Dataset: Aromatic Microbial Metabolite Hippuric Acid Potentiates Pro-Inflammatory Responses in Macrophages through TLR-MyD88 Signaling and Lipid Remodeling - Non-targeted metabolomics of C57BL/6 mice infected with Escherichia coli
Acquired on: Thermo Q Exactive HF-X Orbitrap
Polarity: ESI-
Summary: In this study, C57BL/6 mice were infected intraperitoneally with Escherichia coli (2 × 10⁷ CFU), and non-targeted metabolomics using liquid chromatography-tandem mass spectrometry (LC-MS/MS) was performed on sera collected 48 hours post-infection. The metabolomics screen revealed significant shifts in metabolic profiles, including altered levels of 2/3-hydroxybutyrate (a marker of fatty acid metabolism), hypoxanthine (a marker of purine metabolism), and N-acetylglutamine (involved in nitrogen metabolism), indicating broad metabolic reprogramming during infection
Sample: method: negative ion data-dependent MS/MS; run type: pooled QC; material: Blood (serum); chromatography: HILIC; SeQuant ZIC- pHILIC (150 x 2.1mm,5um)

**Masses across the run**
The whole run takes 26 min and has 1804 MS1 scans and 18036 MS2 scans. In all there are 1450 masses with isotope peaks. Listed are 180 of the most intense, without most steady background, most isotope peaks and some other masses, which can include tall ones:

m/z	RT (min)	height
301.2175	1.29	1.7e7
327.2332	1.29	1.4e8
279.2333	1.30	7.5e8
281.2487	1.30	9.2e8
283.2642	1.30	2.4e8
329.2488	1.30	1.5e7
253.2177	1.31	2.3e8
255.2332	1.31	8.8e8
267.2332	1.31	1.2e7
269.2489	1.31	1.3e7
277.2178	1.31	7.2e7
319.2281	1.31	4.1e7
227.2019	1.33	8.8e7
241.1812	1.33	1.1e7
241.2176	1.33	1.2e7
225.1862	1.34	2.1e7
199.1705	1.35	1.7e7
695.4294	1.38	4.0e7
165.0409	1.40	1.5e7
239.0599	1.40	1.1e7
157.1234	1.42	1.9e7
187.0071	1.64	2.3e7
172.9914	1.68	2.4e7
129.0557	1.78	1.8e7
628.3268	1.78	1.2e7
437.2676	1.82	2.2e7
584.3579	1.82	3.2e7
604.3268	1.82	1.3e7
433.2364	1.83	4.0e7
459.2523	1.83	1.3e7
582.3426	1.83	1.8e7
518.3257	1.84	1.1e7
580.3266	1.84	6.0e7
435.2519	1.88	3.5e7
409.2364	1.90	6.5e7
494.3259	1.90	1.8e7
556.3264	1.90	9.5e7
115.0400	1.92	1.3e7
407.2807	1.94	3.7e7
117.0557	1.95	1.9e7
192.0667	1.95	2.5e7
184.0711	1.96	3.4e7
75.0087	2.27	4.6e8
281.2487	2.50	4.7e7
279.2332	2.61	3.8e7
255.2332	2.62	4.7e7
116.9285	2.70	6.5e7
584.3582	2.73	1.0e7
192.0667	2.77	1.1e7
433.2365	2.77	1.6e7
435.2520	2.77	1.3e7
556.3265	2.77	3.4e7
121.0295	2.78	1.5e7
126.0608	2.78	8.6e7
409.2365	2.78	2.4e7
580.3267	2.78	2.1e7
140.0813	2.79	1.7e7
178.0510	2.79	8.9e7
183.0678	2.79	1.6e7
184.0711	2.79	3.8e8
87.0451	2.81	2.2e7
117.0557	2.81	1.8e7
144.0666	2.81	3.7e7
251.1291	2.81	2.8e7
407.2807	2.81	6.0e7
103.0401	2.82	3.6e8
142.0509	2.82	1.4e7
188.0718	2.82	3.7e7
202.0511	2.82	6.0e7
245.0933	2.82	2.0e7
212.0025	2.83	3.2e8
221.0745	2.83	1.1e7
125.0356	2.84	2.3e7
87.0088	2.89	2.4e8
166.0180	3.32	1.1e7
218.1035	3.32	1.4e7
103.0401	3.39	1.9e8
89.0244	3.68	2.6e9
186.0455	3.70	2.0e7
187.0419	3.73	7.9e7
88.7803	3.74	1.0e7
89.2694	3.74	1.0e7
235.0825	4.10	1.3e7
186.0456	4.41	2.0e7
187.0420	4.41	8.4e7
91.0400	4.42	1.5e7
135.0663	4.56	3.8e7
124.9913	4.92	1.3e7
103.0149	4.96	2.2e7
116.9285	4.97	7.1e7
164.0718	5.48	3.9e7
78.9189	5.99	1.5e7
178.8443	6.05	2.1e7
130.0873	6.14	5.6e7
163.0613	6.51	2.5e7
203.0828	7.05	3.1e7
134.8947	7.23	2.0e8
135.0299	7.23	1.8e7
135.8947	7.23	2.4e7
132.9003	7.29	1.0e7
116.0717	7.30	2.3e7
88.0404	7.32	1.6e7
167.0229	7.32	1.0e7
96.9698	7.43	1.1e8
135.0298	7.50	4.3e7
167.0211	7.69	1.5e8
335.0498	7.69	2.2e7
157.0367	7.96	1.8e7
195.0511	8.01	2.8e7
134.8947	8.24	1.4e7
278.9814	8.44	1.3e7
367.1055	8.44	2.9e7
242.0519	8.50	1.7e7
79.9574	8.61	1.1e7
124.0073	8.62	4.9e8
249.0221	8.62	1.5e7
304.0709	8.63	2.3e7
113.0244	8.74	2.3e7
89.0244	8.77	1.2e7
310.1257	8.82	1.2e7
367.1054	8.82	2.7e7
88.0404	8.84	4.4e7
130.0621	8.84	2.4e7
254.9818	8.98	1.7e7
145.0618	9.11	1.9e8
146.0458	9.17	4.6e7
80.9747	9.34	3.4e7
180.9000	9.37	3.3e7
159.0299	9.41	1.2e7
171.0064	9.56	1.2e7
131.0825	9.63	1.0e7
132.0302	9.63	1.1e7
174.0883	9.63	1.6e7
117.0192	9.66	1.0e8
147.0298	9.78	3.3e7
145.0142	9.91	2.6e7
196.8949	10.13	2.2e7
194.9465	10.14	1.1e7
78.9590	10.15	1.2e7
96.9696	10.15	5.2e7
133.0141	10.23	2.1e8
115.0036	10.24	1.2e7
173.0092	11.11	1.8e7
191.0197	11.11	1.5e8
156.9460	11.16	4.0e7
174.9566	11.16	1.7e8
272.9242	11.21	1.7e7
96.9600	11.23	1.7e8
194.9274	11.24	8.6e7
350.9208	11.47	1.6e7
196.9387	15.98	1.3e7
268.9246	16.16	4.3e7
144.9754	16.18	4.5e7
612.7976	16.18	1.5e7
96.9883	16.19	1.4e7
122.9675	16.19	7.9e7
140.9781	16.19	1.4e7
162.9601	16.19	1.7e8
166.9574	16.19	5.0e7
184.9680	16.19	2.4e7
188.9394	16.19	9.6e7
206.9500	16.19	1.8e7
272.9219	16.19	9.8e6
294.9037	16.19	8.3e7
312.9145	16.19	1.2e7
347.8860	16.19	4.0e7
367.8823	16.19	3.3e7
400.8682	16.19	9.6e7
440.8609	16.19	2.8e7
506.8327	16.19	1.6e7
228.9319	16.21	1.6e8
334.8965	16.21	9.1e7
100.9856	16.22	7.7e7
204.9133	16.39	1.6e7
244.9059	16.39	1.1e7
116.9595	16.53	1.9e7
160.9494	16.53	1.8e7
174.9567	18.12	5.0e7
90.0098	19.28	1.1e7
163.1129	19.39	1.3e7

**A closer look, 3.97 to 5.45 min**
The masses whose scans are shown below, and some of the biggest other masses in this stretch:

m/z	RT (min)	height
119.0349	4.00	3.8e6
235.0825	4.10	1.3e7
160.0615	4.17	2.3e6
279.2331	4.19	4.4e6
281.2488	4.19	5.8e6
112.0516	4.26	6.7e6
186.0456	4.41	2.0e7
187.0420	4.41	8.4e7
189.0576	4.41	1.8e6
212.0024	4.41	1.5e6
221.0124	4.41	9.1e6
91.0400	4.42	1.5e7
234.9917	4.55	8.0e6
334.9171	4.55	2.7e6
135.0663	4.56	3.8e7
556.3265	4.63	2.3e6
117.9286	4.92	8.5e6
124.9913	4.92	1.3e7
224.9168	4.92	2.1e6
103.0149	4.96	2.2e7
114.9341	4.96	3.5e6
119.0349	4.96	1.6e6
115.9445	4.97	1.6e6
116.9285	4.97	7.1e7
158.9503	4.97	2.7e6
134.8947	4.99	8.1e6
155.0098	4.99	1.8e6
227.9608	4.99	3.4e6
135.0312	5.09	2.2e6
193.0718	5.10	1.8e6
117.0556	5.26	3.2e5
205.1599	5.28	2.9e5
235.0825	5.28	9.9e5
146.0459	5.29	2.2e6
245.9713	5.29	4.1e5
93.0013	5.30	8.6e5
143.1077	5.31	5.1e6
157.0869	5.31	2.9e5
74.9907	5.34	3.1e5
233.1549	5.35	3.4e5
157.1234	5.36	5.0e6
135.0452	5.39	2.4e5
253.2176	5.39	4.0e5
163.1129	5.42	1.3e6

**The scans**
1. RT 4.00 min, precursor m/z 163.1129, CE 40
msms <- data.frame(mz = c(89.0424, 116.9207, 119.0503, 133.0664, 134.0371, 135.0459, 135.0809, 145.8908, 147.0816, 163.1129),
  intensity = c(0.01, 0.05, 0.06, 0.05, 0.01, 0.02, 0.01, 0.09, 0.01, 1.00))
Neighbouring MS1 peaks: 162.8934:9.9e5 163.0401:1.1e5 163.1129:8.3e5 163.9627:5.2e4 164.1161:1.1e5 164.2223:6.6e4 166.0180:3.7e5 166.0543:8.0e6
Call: C11H15O-; most likely C11H16O as [M-H]-. No structure assigned. The spectrum may be mixed.

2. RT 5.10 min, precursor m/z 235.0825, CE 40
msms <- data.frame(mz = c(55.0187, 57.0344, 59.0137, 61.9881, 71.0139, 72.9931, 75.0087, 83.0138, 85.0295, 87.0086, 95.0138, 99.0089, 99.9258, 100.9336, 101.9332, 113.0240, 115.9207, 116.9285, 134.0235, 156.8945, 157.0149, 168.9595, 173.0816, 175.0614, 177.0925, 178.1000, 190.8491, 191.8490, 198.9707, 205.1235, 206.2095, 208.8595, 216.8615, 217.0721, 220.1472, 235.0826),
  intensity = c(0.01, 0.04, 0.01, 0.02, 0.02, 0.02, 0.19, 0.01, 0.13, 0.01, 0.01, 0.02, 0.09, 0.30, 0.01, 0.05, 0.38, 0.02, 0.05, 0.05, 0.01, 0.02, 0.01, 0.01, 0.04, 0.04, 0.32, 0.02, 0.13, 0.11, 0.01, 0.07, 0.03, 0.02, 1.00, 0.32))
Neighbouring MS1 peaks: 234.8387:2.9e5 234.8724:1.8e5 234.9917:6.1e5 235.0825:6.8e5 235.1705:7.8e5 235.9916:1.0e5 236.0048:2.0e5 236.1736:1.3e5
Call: C9H15O7-; most likely C9H16O7 as [M-H]-. No structure assigned. Some main peaks are unassigned, so the spectrum may be mixed. The spectrum may be mixed.

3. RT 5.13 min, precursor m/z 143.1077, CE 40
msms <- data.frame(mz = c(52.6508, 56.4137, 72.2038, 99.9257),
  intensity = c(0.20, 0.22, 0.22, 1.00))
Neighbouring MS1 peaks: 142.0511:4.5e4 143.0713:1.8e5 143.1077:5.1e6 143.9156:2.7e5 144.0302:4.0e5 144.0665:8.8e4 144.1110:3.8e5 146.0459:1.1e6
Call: Ion formula probably C8H15O2-. A better scan would help confirm this. Some main peaks are unassigned, so the spectrum may be mixed.

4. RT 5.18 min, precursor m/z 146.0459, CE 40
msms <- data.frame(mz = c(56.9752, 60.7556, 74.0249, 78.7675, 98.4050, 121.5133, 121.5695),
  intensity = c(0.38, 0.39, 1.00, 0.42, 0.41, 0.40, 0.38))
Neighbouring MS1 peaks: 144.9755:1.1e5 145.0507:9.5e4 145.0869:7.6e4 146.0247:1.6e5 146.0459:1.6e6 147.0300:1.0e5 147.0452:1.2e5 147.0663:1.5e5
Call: The ion is C5H8NO4-. A better scan would help confirm this.

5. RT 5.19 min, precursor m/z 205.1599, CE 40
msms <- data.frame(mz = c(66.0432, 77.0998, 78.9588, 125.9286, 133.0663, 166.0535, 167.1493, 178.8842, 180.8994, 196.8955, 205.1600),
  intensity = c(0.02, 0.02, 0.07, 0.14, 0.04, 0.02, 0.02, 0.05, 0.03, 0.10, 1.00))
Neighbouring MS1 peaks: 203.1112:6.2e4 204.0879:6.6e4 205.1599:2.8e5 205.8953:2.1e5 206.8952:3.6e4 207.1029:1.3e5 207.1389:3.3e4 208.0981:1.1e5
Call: Ion formula probably C14H21O-. This spectrum alone may not be enough to confirm it.

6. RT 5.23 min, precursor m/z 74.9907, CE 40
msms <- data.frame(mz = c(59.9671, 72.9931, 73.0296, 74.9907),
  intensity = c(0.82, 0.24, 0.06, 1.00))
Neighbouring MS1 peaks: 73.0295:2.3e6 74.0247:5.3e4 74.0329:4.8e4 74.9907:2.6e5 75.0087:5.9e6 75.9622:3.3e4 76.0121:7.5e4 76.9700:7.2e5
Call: C2H3OS-; most likely C2H4OS as [M-H]-. No structure assigned. Confidence 0.87. The spectrum may be mixed.
Ranked candidates for C2H4OS [M-H]-: Thioacetic acid, CC(=O)S, p=0.43; something else, p=0.57

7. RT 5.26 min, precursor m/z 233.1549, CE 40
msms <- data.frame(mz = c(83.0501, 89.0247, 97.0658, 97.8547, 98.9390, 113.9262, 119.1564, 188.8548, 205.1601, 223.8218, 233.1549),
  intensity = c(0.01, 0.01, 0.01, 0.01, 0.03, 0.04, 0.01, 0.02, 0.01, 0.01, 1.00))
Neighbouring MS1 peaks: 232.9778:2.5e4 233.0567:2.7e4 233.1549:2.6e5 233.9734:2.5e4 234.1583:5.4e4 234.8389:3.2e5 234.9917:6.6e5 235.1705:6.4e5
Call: Ion formula probably C15H21O2-.

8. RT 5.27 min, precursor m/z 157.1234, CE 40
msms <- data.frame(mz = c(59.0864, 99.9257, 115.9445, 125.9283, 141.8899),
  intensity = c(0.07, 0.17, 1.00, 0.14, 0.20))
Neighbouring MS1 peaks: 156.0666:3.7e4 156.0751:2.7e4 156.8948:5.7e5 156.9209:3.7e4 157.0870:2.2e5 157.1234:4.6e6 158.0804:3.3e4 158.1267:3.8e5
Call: The ion is C9H17O2-. A better scan would help confirm this. Some main peaks are unassigned, so the spectrum may be mixed.

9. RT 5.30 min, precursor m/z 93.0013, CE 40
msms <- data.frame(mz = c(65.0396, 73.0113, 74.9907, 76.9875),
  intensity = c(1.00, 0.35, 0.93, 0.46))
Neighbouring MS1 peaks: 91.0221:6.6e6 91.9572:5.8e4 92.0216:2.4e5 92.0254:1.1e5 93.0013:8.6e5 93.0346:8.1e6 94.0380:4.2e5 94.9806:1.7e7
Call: Ion formula probably C2H5O2S-. Another ion of the same compound would help confirm this. The spectrum may be mixed.

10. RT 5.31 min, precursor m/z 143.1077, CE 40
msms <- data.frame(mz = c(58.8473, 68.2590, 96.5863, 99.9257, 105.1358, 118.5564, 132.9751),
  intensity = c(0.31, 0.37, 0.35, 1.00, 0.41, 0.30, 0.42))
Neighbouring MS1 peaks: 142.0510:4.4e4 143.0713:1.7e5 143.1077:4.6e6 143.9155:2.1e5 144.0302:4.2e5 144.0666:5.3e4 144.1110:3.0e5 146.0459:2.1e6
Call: Ion formula probably C8H15O2-. Some main peaks are unassigned, so the spectrum may be mixed.

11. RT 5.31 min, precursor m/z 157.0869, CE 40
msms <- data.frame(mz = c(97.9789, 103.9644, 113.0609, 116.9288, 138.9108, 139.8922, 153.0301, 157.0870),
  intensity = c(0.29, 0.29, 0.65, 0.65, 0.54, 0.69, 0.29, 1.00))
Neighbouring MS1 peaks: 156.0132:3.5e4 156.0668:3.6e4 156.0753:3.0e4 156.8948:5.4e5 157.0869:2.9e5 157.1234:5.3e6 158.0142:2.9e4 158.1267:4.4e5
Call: C8H13O3-; most likely C8H14O3 as [M-H]-. No structure assigned. The spectrum may be mixed.

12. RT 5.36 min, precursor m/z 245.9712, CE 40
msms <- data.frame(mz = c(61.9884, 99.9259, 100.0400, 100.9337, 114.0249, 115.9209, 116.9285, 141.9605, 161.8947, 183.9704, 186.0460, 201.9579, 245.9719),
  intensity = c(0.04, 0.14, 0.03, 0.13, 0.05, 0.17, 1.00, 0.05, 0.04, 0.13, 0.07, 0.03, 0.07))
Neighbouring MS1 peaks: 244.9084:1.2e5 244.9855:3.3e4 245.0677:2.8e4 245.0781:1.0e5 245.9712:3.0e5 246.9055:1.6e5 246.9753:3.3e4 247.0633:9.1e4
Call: Likely inorganic or metal-containing ion. Confidence 0.80.

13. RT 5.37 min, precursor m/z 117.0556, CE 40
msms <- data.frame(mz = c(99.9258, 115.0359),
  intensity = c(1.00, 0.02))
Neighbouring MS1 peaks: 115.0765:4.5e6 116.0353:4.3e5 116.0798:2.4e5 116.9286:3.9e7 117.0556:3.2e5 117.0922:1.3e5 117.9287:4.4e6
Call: Ion formula probably C5H9O3-. Another ion of the same compound would help confirm this. The spectrum may be mixed.

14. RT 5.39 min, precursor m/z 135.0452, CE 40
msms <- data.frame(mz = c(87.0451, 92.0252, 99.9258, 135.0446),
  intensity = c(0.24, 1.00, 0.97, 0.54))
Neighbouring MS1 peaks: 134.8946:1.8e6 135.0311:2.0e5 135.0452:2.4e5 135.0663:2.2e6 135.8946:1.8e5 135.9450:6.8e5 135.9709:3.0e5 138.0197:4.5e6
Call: The ion is C8H7O2-. The spectrum may be mixed.

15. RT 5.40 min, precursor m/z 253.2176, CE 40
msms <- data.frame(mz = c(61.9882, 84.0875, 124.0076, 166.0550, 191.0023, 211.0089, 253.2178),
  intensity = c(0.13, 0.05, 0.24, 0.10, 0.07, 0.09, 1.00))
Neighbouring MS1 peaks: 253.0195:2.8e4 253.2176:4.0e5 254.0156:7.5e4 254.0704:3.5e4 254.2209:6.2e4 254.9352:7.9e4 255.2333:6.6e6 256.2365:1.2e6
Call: Ion formula probably C16H29O2-.

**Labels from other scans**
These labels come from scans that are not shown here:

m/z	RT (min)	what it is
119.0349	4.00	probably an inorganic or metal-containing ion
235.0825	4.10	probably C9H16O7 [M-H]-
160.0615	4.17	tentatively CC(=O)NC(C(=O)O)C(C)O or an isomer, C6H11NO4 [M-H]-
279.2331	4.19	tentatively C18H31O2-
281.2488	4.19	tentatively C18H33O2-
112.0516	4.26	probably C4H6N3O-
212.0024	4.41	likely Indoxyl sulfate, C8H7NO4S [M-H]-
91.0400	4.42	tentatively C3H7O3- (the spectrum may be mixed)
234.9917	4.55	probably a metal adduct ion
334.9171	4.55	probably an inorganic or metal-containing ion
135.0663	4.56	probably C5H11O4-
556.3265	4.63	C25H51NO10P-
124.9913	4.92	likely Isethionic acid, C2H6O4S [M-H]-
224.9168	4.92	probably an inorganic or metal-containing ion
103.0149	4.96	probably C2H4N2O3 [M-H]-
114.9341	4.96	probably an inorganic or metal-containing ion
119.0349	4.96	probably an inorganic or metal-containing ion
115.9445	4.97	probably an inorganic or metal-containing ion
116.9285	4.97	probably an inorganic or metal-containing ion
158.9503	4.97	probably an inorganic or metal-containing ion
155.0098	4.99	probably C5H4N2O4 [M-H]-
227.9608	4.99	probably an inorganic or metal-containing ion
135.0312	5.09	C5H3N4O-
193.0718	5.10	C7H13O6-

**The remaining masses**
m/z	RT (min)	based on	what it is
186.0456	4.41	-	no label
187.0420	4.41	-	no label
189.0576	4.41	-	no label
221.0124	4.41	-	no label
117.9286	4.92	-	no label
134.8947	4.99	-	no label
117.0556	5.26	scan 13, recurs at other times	tentatively C5H9O3- (the spectrum may be mixed) (perhaps background, or a peak's tail)
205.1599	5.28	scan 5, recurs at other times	tentatively C14H21O- (perhaps background, or a peak's tail)
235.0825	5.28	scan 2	probably C9H16O7 [M-H]- (the spectrum may be mixed)
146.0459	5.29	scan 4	probably C5H8NO4-
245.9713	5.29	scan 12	probably an inorganic or metal-containing ion
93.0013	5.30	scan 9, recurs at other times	tentatively C2H5O2S- (the spectrum may be mixed) (perhaps background, or a peak's tail)
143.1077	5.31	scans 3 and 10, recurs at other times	tentatively C8H15O2- (the spectrum may be mixed) (perhaps background, or a peak's tail)
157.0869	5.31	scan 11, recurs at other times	probably C8H14O3 [M-H]- (the spectrum may be mixed) (perhaps background, or a peak's tail)
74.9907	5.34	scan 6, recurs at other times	probably C2H4OS [M-H]- (the spectrum may be mixed) (perhaps background, or a peak's tail)
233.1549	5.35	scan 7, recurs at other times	tentatively C15H21O2- (perhaps background, or a peak's tail)
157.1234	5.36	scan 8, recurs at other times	probably C9H17O2- (the spectrum may be mixed) (perhaps background, or a peak's tail)
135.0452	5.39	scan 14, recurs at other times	probably C8H7O2- (the spectrum may be mixed) (perhaps background, or a peak's tail)
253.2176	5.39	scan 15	tentatively C16H29O2-
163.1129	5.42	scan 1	probably C11H16O [M-H]- (the spectrum may be mixed)